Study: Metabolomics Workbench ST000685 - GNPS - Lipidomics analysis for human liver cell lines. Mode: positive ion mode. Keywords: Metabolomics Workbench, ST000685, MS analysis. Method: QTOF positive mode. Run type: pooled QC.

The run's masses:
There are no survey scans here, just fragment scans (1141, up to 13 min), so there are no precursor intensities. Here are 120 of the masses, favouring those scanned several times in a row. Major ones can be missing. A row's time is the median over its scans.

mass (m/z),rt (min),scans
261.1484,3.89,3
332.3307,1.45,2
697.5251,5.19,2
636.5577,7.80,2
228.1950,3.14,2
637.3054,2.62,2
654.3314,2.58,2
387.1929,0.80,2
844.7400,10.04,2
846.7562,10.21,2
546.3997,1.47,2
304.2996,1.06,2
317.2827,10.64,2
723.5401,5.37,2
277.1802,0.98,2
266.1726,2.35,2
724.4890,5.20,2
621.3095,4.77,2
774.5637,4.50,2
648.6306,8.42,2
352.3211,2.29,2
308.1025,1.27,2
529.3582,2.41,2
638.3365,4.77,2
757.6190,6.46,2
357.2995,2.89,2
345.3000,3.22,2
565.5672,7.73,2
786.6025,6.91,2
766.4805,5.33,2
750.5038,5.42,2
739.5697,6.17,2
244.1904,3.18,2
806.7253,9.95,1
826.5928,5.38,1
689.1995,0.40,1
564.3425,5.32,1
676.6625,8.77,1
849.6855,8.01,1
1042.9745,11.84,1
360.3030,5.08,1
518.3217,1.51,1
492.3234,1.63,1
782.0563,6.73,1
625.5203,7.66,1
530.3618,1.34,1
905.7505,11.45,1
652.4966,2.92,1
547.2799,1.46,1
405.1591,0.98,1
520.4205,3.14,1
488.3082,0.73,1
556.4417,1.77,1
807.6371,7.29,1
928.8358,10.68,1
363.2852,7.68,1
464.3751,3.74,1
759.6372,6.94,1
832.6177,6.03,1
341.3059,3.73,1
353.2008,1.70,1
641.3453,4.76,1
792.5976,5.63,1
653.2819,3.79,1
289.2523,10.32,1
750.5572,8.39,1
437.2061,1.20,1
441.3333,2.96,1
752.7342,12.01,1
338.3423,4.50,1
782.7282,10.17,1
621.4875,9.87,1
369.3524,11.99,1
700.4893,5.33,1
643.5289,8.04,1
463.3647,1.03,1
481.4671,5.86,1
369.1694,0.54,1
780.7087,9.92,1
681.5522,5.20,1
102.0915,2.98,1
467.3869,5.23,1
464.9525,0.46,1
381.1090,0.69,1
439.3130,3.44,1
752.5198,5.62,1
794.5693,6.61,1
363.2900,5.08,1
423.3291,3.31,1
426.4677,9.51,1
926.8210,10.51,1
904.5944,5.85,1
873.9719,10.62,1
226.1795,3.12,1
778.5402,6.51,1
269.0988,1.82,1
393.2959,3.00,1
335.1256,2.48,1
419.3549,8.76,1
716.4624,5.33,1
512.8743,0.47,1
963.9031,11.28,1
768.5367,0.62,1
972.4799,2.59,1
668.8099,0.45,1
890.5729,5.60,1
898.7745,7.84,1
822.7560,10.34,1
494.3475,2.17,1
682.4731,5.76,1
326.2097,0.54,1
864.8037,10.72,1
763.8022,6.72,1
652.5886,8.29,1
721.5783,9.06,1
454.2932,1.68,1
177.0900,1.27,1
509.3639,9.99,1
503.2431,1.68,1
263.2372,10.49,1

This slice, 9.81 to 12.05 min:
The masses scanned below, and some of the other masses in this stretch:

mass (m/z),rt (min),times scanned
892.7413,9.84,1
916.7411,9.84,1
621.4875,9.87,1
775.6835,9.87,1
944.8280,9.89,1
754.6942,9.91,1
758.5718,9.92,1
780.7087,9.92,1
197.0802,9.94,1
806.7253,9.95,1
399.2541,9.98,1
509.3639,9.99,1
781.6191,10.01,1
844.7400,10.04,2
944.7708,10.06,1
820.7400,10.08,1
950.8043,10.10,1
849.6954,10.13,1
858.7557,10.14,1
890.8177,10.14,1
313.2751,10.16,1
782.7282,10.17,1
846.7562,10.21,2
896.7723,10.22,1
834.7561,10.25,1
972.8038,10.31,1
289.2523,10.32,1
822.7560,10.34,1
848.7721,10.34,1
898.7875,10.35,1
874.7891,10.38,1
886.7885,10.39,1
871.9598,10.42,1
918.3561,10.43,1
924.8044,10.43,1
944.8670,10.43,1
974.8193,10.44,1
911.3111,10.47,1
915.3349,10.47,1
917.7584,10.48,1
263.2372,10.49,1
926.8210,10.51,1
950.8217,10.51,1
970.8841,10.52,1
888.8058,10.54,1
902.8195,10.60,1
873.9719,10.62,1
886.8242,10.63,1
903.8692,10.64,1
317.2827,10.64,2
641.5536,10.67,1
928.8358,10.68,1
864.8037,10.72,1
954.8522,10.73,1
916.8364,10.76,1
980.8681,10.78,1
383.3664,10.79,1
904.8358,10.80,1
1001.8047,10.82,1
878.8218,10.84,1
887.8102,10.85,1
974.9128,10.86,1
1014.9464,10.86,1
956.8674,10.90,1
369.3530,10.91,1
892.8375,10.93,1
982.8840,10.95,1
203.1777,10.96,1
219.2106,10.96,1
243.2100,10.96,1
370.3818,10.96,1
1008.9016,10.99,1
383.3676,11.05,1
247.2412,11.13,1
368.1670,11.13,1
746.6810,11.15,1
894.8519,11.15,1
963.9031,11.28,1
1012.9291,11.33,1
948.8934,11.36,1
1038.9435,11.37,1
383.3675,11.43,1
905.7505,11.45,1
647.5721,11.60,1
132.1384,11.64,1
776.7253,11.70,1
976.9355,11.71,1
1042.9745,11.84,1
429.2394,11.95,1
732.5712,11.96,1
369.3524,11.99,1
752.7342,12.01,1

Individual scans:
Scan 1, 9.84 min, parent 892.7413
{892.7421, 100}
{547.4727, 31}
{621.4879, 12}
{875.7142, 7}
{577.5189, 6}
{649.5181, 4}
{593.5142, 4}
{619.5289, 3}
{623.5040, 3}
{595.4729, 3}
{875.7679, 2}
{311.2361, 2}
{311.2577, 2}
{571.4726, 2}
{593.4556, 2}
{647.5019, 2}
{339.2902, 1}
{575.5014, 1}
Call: Level 3: TG 54:8 | C57H94O6 | [M+NH4]+.
Peaks:
- 311.2361: C22H31O+
- 311.2577: C19H35O3+
- 339.2902: C21H39O3+
- 547.4727: C35H63O4+
- 571.4726: C37H63O4+
- 575.5014: C37H67O4+
- 577.5189: C37H69O4+
- 593.4556: C39H61O4+
- 593.5142: C37H69O5+
- 595.4729: C39H63O4+
- 619.5289: C39H71O5+
- 621.4879: C41H65O4+
- 623.5040: C41H67O4+
- 647.5019: C43H67O4+
- 649.5181: C43H69O4+
- 875.7142: C57H95O6+ (NH3 lost)
- 892.7421: precursor

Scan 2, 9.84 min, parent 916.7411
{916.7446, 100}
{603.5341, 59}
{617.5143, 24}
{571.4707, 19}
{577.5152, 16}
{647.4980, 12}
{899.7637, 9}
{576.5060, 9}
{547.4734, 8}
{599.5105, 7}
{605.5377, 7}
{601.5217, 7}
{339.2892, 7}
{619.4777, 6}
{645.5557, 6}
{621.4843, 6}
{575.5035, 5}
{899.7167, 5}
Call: triacylglycerol; TG 56:10; C59H94O6; [M+NH4]+.
Peaks:
- 339.2892: C21H39O3+
- 547.4734: C35H63O4+
- 571.4707: C37H63O4+
- 575.5035: C37H67O4+
- 577.5152: C37H69O4+
- 601.5217: C39H69O4+
- 603.5341: C39H71O4+
- 617.5143: C39H69O5+
- 621.4843: C41H65O4+
- 645.5557: C45H73O2+
- 647.4980: C43H67O4+
- 899.7167: C59H95O6+ (NH3 lost)
- 916.7446: precursor

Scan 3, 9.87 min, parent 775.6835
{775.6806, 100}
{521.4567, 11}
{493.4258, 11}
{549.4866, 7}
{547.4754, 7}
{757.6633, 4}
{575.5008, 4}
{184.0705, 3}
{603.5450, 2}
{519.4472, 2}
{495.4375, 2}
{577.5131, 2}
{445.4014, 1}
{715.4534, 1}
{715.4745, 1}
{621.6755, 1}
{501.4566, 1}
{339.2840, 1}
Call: C49H91O6+; most likely C49H90O6 as [M+H]+. No structure assigned. (p = 0.97).
Peaks:
- 445.4014: C30H53O2+
- 493.4258: C31H57O4+
- 495.4375: C31H59O4+
- 521.4567: C33H61O4+
- 547.4754: C35H63O4+
- 549.4866: C35H65O4+
- 575.5008: C37H67O4+
- 757.6633: C49H89O5+ (H2O lost)
- 775.6806: precursor

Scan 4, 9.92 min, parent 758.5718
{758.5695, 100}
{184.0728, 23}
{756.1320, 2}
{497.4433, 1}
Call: C42H81NO8P+; most likely C42H80NO8P as [M+H]+. No structure assigned. (p = 0.92). Class: Glycerophospholipids.
Peaks:
- 184.0728: C5H15NO4P+
- 758.5695: precursor

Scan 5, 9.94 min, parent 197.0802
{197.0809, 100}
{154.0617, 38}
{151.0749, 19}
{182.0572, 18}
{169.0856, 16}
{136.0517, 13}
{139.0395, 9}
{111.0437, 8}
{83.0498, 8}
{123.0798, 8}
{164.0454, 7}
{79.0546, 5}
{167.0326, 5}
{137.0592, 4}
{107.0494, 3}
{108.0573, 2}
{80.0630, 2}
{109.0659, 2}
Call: Composition C10H13O4+; not identified further. (p = 1.00).
Peaks:
- 79.0546: C6H7+ (C4H6O4 lost)
- 83.0498: C5H7O+ (C5H6O3 lost)
- 107.0494: C7H7O+ (C3H6O3 lost)
- 109.0659: C7H9O+ (C3H4O3 lost)
- 111.0437: C6H7O2+ (C4H6O2 lost)
- 123.0798: C8H11O+ (C2H2O3 lost)
- 137.0592: C8H9O2+ (C2H4O2 lost)
- 139.0395: C7H7O3+ (C3H6O lost)
- 151.0749: C9H11O2+ (CH2O2 lost)
- 167.0326: C8H7O4+ (C2H6 lost)
- 169.0856: C9H13O3+ (CO lost)
- 197.0809: precursor

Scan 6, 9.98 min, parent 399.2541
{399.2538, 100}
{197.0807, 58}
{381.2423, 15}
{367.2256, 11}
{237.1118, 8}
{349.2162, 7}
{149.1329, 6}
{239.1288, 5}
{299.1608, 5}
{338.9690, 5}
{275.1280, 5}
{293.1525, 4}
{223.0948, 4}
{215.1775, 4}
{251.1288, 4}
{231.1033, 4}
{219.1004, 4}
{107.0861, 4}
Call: Composition C25H35O4+; not identified further. (p = 0.98).
Peaks:
- 107.0861: C8H11+
- 149.1329: C11H17+
- 197.0807: C10H13O4+
- 215.1775: C16H23+ (C9H12O4 lost)
- 219.1004: C13H15O3+ (C12H20O lost)
- 223.0948: C12H15O4+ (C13H20 lost)
- 231.1033: C14H15O3+ (C11H20O lost)
- 237.1118: C13H17O4+ (C12H18 lost)
- 239.1288: C13H19O4+ (C12H16 lost)
- 251.1288: C14H19O4+ (C11H16 lost)
- 275.1280: C16H19O4+ (C9H16 lost)
- 349.2162: C24H29O2+
- 367.2256: C24H31O3+ (CH4O lost)
- 381.2423: C25H33O3+ (H2O lost)
- 399.2538: precursor

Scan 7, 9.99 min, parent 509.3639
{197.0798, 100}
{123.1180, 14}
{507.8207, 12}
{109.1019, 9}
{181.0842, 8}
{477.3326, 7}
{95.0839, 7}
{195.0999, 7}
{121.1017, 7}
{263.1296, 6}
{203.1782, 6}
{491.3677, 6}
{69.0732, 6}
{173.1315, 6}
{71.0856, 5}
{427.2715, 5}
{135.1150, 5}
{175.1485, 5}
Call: Small ions: 123.1180 C9H15+, 121.1017 C9H13+, 109.1019 C8H13+, 71.0856 C5H11+.

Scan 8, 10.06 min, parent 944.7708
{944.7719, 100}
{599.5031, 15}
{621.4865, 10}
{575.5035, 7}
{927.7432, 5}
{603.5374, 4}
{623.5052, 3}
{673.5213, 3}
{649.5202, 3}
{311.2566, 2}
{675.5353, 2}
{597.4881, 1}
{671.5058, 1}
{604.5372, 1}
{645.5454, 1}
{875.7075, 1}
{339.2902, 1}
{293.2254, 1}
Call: Lipid: TG 58:10 (C61H98O6, [M+NH4]+). Only the total of carbons and double bonds is known.
Peaks:
- 293.2254: C22H29+
- 311.2566: C19H35O3+
- 339.2902: C21H39O3+
- 575.5035: C37H67O4+
- 597.4881: C39H65O4+
- 599.5031: C39H67O4+
- 603.5374: C39H71O4+
- 621.4865: C41H65O4+
- 623.5052: C41H67O4+
- 645.5454: C41H73O5+
- 649.5202: C43H69O4+
- 671.5058: C45H67O4+
- 673.5213: C45H69O4+
- 675.5353: C45H71O4+
- 875.7075: C57H95O6+ (C4H7N lost)
- 927.7432: C61H99O6+ (NH3 lost)
- 944.7719: precursor

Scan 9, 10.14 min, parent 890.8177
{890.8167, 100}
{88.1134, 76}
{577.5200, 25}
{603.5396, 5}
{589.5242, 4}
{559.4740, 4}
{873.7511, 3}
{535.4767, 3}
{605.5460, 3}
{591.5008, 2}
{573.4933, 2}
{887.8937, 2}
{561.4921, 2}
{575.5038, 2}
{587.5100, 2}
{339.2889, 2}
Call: Composition C56H108NO6+; not identified further. (p = 1.00). Class: Glycerolipids.
Peaks:
- 577.5200: C37H69O4+
- 603.5396: C39H71O4+
- 890.8167: precursor

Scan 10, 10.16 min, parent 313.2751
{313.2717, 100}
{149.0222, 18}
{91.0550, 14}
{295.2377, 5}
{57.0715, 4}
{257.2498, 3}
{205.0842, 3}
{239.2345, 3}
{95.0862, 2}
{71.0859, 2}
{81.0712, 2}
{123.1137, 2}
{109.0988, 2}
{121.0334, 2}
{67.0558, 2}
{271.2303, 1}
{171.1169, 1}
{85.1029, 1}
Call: Best ion formula, uncertain: C19H37O3+. May be an in-source fragment.

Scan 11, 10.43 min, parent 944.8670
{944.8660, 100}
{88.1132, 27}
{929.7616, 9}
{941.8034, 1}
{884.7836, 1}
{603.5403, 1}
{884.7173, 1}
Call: Best ion formula, uncertain: C60H114NO6+. This scan alone may not settle the call. (p = 0.80)

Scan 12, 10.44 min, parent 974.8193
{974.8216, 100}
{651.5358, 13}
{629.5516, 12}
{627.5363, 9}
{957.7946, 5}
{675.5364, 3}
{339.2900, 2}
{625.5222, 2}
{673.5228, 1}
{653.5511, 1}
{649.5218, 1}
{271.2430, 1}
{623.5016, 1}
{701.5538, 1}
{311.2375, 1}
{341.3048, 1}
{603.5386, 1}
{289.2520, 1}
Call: Lipid: TG 60:9 (C63H104O6, [M+NH4]+).
Peaks:
- 271.2430: C20H31+
- 289.2520: C20H33O+
- 311.2375: C22H31O+
- 339.2900: C21H39O3+
- 341.3048: C21H41O3+
- 603.5386: C39H71O4+
- 623.5016: C41H67O4+
- 625.5222: C41H69O4+
- 627.5363: C41H71O4+
- 629.5516: C41H73O4+
- 649.5218: C43H69O4+
- 651.5358: C43H71O4+
- 653.5511: C43H73O4+
- 673.5228: C45H69O4+
- 675.5364: C45H71O4+
- 701.5538: C47H73O4+
- 957.7946: C63H105O6+ (NH3 lost)
- 974.8216: precursor

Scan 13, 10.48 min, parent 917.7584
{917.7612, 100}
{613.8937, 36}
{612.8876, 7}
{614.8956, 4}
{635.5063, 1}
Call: Composition C58H102NaO6+; not identified further. This ion alone may not settle the call.

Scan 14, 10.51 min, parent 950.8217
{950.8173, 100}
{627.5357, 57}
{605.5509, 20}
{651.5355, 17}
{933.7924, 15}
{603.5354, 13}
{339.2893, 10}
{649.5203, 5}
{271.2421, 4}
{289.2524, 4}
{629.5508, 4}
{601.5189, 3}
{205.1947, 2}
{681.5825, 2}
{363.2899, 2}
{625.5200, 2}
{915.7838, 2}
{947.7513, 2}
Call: Lipid: TG 58:7 (C61H104O6, [M+NH4]+).
Peaks:
- 205.1947: C15H25+
- 271.2421: C20H31+
- 289.2524: C20H33O+
- 339.2893: C21H39O3+
- 601.5189: C39H69O4+
- 603.5354: C39H71O4+
- 605.5509: C39H73O4+
- 627.5357: C41H71O4+
- 629.5508: C41H73O4+
- 649.5203: C43H69O4+
- 651.5355: C43H71O4+
- 933.7924: C61H105O6+ (NH3 lost)
- 950.8173: precursor

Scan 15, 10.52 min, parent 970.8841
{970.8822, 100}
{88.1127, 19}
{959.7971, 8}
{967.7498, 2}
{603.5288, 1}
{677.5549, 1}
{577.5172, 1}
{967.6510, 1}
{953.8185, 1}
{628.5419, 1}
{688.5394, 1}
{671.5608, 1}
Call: Best ion formula, uncertain: C62H116NO6+. (p = 0.61).
Peaks:
- 577.5172: C37H69O4+
- 970.8822: precursor

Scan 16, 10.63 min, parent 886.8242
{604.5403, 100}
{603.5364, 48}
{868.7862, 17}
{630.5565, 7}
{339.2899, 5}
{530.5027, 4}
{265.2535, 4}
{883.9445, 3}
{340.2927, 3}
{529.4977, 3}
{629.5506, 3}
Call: C57H108NO5+; most likely C57H104O5 as [M+NH4]+. No structure assigned. (p = 0.95). Class: Glycerolipids.
Peaks:
- 339.2899: C21H39O3+
- 603.5364: C39H71O4+

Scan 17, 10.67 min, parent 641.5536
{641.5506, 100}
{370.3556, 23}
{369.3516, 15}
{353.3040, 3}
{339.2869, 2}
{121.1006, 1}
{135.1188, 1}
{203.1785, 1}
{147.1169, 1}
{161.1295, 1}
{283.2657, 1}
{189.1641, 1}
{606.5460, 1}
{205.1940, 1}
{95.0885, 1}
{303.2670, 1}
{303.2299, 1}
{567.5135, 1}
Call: Best ion formula, uncertain: C42H73O4+.

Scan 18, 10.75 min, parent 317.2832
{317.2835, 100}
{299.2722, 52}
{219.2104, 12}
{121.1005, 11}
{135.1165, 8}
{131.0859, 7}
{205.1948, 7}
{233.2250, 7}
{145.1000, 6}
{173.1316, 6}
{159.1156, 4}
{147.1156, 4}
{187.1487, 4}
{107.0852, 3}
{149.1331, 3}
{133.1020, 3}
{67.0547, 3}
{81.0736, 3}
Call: Composition C22H37O+; not identified further. (p = 1.00).
Peaks:
- 67.0547: C5H7+
- 107.0852: C8H11+
- 121.1005: C9H13+ (C13H24O lost)
- 131.0859: C10H11+ (C12H26O lost)
- 133.1020: C10H13+ (C12H24O lost)
- 135.1165: C10H15+ (C12H22O lost)
- 145.1000: C11H13+ (C11H24O lost)
- 147.1156: C11H15+ (C11H22O lost)
- 149.1331: C11H17+ (C11H20O lost)
- 159.1156: C12H15+ (C10H22O lost)
- 173.1316: C13H17+ (C9H20O lost)
- 187.1487: C14H19+ (C8H18O lost)
- 205.1948: C15H25+ (C7H12O lost)
- 219.2104: C16H27+ (C6H10O lost)
- 233.2250: C17H29+ (C5H8O lost)
- 299.2722: C22H35+ (H2O lost)
- 317.2835: precursor

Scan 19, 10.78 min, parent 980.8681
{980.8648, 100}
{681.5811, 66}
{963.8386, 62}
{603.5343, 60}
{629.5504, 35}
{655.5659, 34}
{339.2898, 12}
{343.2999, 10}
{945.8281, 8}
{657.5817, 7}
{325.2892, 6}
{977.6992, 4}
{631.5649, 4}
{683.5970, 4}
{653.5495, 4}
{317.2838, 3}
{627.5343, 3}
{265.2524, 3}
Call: [M+NH4]+ of TG 60:6, C63H110O6 (rule-based lipid annotation).
Peaks:
- 265.2524: C18H33O+
- 317.2838: C22H37O+
- 325.2892: C24H37+
- 339.2898: C21H39O3+
- 343.2999: C24H39O+
- 603.5343: C39H71O4+
- 627.5343: C41H71O4+
- 629.5504: C41H73O4+
- 631.5649: C41H75O4+
- 653.5495: C43H73O4+
- 655.5659: C43H75O4+
- 657.5817: C43H77O4+
- 681.5811: C45H77O4+
- 683.5970: C45H79O4+
- 945.8281: C63H109O5+ (H2O + NH3 lost)
- 963.8386: C63H111O6+ (NH3 lost)
- 980.8648: precursor

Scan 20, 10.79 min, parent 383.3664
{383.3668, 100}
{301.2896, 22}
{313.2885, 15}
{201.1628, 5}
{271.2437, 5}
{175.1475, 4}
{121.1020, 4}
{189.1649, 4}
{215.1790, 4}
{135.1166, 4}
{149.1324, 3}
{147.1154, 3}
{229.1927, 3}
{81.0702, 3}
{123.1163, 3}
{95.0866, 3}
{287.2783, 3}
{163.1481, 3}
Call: Composition C28H47+; not identified further. (p = 0.95).
Peaks:
- 81.0702: C6H9+
- 95.0866: C7H11+
- 121.1020: C9H13+
- 123.1163: C9H15+
- 135.1166: C10H15+
- 147.1154: C11H15+
- 149.1324: C11H17+
- 163.1481: C12H19+
- 175.1475: C13H19+
- 189.1649: C14H21+ (C14H26 lost)
- 201.1628: C15H21+ (C13H26 lost)
- 215.1790: C16H23+ (C12H24 lost)
- 271.2437: C20H31+ (C8H16 lost)
- 301.2896: C22H37+ (C6H10 lost)
- 313.2885: C23H37+ (C5H10 lost)
- 383.3668: precursor

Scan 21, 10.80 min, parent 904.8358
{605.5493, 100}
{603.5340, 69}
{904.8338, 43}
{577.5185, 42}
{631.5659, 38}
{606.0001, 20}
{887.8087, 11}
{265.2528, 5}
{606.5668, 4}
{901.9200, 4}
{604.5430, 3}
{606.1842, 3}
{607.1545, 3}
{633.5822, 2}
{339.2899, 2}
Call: triacylglycerol; TG 54:2; C57H106O6; [M+NH4]+.
Peaks:
- 265.2528: C18H33O+
- 577.5185: C37H69O4+
- 603.5340: C39H71O4+
- 605.5493: C39H73O4+
- 631.5659: C41H75O4+
- 887.8087: C57H107O6+ (NH3 lost)
- 904.8338: precursor

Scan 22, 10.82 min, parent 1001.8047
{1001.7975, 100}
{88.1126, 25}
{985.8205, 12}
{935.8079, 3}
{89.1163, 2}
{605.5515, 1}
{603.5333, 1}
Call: Appears at about the same time as scan 19, and together they fit one molecule, C63H110O6, as [M+NH4]+ there and [M+K]+ here. So this ion is probably C63H110KO6+.

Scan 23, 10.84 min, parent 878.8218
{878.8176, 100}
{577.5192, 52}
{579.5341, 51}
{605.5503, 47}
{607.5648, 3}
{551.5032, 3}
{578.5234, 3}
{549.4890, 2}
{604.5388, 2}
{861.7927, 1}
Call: Level 3: TG 52:1 | C55H104O6 | [M+NH4]+.
Peaks:
- 551.5032: C35H67O4+
- 577.5192: C37H69O4+
- 579.5341: C37H71O4+
- 605.5503: C39H73O4+
- 607.5648: C39H75O4+
- 878.8176: precursor

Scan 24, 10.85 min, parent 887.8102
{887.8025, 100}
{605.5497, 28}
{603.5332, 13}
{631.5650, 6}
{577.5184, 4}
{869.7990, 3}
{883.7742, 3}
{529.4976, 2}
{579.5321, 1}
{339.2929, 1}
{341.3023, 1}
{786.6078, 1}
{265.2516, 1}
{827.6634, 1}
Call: Appears at about the same time as scan 21, and the two masses fit one molecule, C57H106O6, as [M+NH4]+ there and [M+H]+ here. So this ion is probably C57H107O6+.
Peaks:
- 341.3023: C21H41O3+
- 529.4976: C36H65O2+
- 577.5184: C37H69O4+
- 579.5321: C37H71O4+
- 603.5332: C39H71O4+
- 605.5497: C39H73O4+
- 631.5650: C41H75O4+
- 869.7990: C57H105O5+ (H2O lost)
- 887.8025: precursor

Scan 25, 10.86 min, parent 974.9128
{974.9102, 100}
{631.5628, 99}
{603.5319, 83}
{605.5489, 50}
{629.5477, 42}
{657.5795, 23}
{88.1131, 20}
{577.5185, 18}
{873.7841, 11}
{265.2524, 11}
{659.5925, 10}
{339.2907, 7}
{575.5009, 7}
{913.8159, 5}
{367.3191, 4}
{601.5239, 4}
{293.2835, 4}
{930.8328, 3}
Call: Composition C62H120NO6+; not identified further. (p = 0.92). Class: Glycerolipids.
Peaks:
- 265.2524: C18H33O+
- 339.2907: C21H39O3+
- 575.5009: C37H67O4+
- 577.5185: C37H69O4+
- 603.5319: C39H71O4+
- 605.5489: C39H73O4+
- 631.5628: C41H75O4+
- 659.5925: C43H79O4+
- 873.7841: C56H105O6+ (C6H15N lost)
- 974.9102: precursor

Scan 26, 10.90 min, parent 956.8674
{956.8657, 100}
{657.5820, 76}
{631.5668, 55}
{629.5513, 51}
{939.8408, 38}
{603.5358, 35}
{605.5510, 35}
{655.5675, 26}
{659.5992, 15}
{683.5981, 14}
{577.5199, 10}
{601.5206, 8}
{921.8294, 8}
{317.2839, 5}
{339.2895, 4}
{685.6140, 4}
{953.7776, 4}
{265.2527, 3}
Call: triacylglycerol; TG 58:4; C61H110O6; [M+NH4]+.
Peaks:
- 317.2839: C22H37O+
- 339.2895: C21H39O3+
- 577.5199: C37H69O4+
- 601.5206: C39H69O4+
- 603.5358: C39H71O4+
- 605.5510: C39H73O4+
- 629.5513: C41H73O4+
- 631.5668: C41H75O4+
- 655.5675: C43H75O4+
- 657.5820: C43H77O4+
- 659.5992: C43H79O4+
- 683.5981: C45H79O4+
- 685.6140: C45H81O4+
- 921.8294: C61H109O5+ (H2O + NH3 lost)
- 939.8408: C61H111O6+ (NH3 lost)
- 956.8657: precursor

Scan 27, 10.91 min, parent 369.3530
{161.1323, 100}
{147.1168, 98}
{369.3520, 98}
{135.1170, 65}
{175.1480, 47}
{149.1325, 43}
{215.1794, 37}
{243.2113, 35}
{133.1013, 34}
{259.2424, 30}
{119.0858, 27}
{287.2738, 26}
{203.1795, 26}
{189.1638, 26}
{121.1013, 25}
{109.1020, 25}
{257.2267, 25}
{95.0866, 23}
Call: Composition C27H45+; not identified further. (p = 1.00). Class: Steroids and steroid derivatives.
Peaks:
- 95.0866: C7H11+
- 109.1020: C8H13+
- 119.0858: C9H11+
- 121.1013: C9H13+
- 133.1013: C10H13+
- 135.1170: C10H15+
- 147.1168: C11H15+
- 149.1325: C11H17+
- 161.1323: C12H17+
- 175.1480: C13H19+ (C14H26 lost)
- 189.1638: C14H21+ (C13H24 lost)
- 203.1795: C15H23+ (C12H22 lost)
- 215.1794: C16H23+ (C11H22 lost)
- 243.2113: C18H27+ (C9H18 lost)
- 257.2267: C19H29+ (C8H16 lost)
- 259.2424: C19H31+ (C8H14 lost)
- 287.2738: C21H35+ (C6H10 lost)
- 369.3520: precursor

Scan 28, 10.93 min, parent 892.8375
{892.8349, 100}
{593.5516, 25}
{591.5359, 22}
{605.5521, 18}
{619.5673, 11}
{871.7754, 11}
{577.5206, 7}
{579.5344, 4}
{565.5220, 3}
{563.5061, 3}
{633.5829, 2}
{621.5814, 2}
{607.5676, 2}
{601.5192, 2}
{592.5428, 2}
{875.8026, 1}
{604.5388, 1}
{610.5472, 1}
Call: Lipid: TG 53:1 (C56H106O6, [M+NH4]+).
Peaks:
- 563.5061: C36H67O4+
- 565.5220: C36H69O4+
- 577.5206: C37H69O4+
- 579.5344: C37H71O4+
- 591.5359: C38H71O4+
- 593.5516: C38H73O4+
- 605.5521: C39H73O4+
- 607.5676: C39H75O4+
- 619.5673: C40H75O4+
- 621.5814: C40H77O4+
- 633.5829: C41H77O4+
- 875.8026: C56H107O6+ (NH3 lost)
- 892.8349: precursor

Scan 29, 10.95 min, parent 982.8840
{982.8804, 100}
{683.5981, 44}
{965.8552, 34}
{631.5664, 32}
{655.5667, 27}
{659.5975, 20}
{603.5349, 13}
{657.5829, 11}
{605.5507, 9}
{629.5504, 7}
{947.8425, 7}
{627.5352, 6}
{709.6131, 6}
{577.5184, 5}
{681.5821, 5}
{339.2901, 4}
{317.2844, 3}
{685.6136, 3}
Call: triacylglycerol; TG 60:5; C63H112O6; [M+NH4]+.
Peaks:
- 317.2844: C22H37O+
- 339.2901: C21H39O3+
- 577.5184: C37H69O4+
- 603.5349: C39H71O4+
- 605.5507: C39H73O4+
- 627.5352: C41H71O4+
- 629.5504: C41H73O4+
- 631.5664: C41H75O4+
- 655.5667: C43H75O4+
- 657.5829: C43H77O4+
- 659.5975: C43H79O4+
- 681.5821: C45H77O4+
- 683.5981: C45H79O4+
- 685.6136: C45H81O4+
- 709.6131: C47H81O4+
- 947.8425: C63H111O5+ (H2O + NH3 lost)
- 965.8552: C63H113O6+ (NH3 lost)
- 982.8804: precursor

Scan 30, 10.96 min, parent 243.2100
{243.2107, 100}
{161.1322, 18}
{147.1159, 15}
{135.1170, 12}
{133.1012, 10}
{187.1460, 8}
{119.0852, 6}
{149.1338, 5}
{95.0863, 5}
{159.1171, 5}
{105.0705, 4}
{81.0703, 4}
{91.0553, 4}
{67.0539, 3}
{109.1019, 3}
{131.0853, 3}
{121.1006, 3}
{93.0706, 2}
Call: Composition C18H27+; not identified further. (p = 1.00).
Peaks:
- 67.0539: C5H7+ (C13H20 lost)
- 81.0703: C6H9+ (C12H18 lost)
- 91.0553: C7H7+ (C11H20 lost)
- 93.0706: C7H9+ (C11H18 lost)
- 95.0863: C7H11+ (C11H16 lost)
- 105.0705: C8H9+ (C10H18 lost)
- 109.1019: C8H13+ (C10H14 lost)
- 119.0852: C9H11+ (C9H16 lost)
- 121.1006: C9H13+ (C9H14 lost)
- 131.0853: C10H11+ (C8H16 lost)
- 133.1012: C10H13+ (C8H14 lost)
- 135.1170: C10H15+ (C8H12 lost)
- 147.1159: C11H15+ (C7H12 lost)
- 149.1338: C11H17+ (C7H10 lost)
- 159.1171: C12H15+ (C6H12 lost)
- 161.1322: C12H17+ (C6H10 lost)
- 243.2107: precursor

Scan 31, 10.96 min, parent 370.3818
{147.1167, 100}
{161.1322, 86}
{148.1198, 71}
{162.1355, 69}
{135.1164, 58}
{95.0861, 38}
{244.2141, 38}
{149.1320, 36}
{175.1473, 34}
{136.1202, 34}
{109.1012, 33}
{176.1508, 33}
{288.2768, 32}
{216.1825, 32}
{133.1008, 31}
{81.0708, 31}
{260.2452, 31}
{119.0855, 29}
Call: Small ions: 147.1167 C11H15+, 119.0855 C9H11+, 109.1012 C8H13+, 95.0861 C7H11+, 81.0708 C6H9+.

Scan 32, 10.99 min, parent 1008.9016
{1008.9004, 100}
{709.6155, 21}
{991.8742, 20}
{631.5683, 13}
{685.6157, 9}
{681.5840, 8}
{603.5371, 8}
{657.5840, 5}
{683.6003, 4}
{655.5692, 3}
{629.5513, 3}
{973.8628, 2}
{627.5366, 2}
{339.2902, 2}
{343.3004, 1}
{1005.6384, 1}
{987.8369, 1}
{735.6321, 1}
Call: [M+NH4]+ of TG 62:6, C65H114O6 (rule-based lipid annotation).
Peaks:
- 339.2902: C21H39O3+
- 343.3004: C24H39O+
- 603.5371: C39H71O4+
- 627.5366: C41H71O4+
- 629.5513: C41H73O4+
- 631.5683: C41H75O4+
- 655.5692: C43H75O4+
- 657.5840: C43H77O4+
- 681.5840: C45H77O4+
- 683.6003: C45H79O4+
- 685.6157: C45H81O4+
- 709.6155: C47H81O4+
- 735.6321: C49H83O4+
- 973.8628: C65H113O5+ (H2O + NH3 lost)
- 991.8742: C65H115O6+ (NH3 lost)
- 1008.9004: precursor

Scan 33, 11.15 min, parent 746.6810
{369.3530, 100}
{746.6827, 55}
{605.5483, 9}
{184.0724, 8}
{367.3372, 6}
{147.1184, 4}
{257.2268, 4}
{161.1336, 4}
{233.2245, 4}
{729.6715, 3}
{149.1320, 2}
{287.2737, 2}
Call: Fragments are those of a cholesteryl ester. Mass fits CE 24:4, C51H84O2, as [M+NH4]+.
Peaks:
- 367.3372: C27H43+
- 369.3530: C27H45+
- 746.6827: precursor

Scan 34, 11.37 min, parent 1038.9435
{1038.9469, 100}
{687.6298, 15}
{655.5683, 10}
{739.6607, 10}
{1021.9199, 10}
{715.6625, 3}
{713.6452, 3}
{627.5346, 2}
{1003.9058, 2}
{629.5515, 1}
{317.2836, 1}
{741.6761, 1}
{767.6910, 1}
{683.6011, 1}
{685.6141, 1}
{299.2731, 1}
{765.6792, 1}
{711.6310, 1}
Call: C67H124NO6+; most likely C67H120O6 as [M+NH4]+. No structure assigned. (p = 0.92). Class: Glycerolipids.
Peaks:
- 299.2731: C22H35+
- 317.2836: C22H37O+
- 627.5346: C41H71O4+
- 629.5515: C41H73O4+
- 655.5683: C43H75O4+
- 683.6011: C45H79O4+
- 685.6141: C45H81O4+
- 687.6298: C45H83O4+
- 711.6310: C47H83O4+
- 713.6452: C47H85O4+
- 715.6625: C47H87O4+
- 739.6607: C49H87O4+
- 741.6761: C49H89O4+
- 765.6792: C51H89O4+
- 767.6910: C51H91O4+
- 1003.9058: C67H119O5+ (H2O + NH3 lost)
- 1021.9199: C67H121O6+ (NH3 lost)
- 1038.9469: precursor

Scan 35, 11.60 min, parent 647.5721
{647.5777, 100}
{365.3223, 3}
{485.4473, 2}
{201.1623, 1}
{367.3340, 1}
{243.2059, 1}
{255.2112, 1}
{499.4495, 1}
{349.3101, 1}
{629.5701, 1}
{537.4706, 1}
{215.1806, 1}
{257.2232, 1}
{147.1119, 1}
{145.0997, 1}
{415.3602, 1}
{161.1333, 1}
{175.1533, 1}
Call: Best ion formula, uncertain: C45H75O2+. This scan alone may not settle the call. (p = 0.75).
Peaks:
- 145.0997: C11H13+
- 161.1333: C12H17+
- 201.1623: C15H21+
- 215.1806: C16H23+
- 255.2112: C19H27+
- 349.3101: C23H41O2+
- 365.3223: C27H41+
- 367.3340: C27H43+
- 415.3602: C28H47O2+
- 499.4495: C34H59O2+ (C11H16 lost)
- 537.4706: C37H61O2+ (C8H14 lost)
- 629.5701: C45H73O+ (H2O lost)
- 647.5777: precursor

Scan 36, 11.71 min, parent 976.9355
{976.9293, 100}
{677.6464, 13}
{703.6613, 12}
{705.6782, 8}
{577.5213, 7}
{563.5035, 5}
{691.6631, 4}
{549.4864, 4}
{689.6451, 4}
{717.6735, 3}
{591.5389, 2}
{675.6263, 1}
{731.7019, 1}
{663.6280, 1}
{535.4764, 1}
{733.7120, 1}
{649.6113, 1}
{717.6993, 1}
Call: C62H122NO6+; most likely C62H118O6 as [M+NH4]+. No structure assigned. (p = 0.95). Class: Glycerolipids.
Peaks:
- 549.4864: C35H65O4+
- 563.5035: C36H67O4+
- 577.5213: C37H69O4+
- 591.5389: C38H71O4+
- 649.6113: C42H81O4+
- 663.6280: C43H83O4+
- 675.6263: C44H83O4+
- 677.6464: C44H85O4+
- 689.6451: C45H85O4+
- 691.6631: C45H87O4+
- 703.6613: C46H87O4+
- 705.6782: C46H89O4+
- 717.6735: C47H89O4+
- 733.7120: C48H93O4+
- 976.9293: precursor

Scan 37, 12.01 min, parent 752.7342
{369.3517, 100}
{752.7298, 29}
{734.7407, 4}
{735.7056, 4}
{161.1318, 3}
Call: Tentative: CE 24:1 (C51H90O2, [M+NH4]+).
Peaks:
- 161.1318: C12H17+
- 369.3517: C27H45+
- 752.7298: precursor

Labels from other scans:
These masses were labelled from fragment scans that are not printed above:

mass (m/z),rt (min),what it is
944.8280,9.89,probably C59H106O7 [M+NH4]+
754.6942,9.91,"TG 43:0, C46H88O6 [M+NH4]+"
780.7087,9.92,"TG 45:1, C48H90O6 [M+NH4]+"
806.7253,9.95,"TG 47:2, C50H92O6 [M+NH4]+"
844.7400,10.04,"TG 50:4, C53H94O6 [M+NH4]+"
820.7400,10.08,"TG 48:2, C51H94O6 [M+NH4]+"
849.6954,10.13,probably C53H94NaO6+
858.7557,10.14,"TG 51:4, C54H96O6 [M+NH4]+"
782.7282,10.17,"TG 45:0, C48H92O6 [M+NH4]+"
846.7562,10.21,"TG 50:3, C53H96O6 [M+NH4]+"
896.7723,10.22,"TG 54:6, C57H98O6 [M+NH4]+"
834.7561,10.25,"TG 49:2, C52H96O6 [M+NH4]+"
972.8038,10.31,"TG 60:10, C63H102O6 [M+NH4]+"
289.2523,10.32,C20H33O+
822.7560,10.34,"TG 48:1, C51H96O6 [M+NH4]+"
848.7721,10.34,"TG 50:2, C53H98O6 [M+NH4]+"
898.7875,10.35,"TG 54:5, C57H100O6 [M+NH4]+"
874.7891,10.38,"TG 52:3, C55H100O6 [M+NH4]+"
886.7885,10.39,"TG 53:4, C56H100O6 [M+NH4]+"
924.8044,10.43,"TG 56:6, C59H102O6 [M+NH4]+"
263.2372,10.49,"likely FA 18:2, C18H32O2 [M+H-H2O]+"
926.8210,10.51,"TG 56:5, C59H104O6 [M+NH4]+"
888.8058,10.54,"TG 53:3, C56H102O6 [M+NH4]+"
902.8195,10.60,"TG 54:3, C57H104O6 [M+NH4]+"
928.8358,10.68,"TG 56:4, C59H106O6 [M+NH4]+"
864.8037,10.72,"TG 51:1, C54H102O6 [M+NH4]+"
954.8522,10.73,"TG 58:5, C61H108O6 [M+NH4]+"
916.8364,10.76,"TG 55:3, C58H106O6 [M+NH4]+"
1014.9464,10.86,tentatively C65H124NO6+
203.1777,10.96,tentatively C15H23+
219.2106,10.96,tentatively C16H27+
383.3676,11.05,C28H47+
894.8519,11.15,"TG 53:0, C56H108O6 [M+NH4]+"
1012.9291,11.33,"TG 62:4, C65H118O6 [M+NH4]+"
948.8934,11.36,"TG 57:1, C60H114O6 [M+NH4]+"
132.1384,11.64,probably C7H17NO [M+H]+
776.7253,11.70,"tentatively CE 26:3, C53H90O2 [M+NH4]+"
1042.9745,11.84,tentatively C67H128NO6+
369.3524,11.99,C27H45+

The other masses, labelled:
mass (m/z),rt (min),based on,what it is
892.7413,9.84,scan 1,"TG 54:8, C57H94O6 [M+NH4]+"
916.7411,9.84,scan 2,"TG 56:10, C59H94O6 [M+NH4]+"
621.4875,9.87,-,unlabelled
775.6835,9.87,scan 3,probably C49H90O6 [M+H]+
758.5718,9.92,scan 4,probably C42H80NO8P [M+H]+
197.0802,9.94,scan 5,C10H13O4+
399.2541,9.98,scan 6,C25H35O4+
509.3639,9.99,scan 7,unlabelled
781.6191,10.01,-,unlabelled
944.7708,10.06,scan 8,"TG 58:10, C61H98O6 [M+NH4]+"
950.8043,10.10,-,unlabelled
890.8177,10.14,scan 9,C56H108NO6+
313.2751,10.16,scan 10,tentatively C19H37O3+
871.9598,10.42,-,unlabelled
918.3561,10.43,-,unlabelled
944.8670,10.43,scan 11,tentatively C60H114NO6+
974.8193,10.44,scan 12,"TG 60:9, C63H104O6 [M+NH4]+"
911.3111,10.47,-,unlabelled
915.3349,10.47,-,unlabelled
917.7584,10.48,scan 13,probably C58H102NaO6+
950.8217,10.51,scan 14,"TG 58:7, C61H104O6 [M+NH4]+"
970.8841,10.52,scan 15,tentatively C62H116NO6+
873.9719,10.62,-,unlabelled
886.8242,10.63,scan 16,probably C57H104O5 [M+NH4]+
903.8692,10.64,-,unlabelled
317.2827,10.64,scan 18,C22H37O+
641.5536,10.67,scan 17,tentatively C42H73O4+
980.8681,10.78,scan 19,"TG 60:6, C63H110O6 [M+NH4]+"
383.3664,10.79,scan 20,C28H47+
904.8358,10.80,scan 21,"TG 54:2, C57H106O6 [M+NH4]+"
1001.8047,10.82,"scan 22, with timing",probably [M+K]+ of the molecule that gives 980.8681 (TG 60:6)
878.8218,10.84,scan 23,"TG 52:1, C55H104O6 [M+NH4]+"
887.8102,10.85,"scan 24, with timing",probably [M+H]+ of the molecule that gives 904.8358 (TG 54:2)
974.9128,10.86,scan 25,C62H120NO6+
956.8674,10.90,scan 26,"TG 58:4, C61H110O6 [M+NH4]+"
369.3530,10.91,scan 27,C27H45+
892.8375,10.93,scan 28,"TG 53:1, C56H106O6 [M+NH4]+"
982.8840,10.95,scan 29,"TG 60:5, C63H112O6 [M+NH4]+"
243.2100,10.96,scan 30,C18H27+
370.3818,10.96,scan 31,unlabelled
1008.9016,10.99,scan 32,"TG 62:6, C65H114O6 [M+NH4]+"
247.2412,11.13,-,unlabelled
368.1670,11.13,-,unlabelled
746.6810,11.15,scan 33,"CE 24:4, C51H84O2 [M+NH4]+"
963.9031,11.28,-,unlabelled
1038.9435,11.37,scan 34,probably C67H120O6 [M+NH4]+
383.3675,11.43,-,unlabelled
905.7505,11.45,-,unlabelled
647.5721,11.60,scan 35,tentatively C45H75O2+
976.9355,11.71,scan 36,probably C62H118O6 [M+NH4]+
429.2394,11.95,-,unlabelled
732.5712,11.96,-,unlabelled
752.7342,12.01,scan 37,"tentatively CE 24:1 or an isomer, C51H90O2 [M+NH4]+"

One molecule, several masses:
- At 10.78 min, 2 masses probably come from one molecule, TG 60:6 (C63H110O6): 980.8681 [M+NH4]+ and 1001.8047 [M+K]+.
- At 10.80 min, 2 masses probably come from one molecule, TG 54:2 (C57H106O6): 904.8358 [M+NH4]+ and 887.8102 [M+H]+.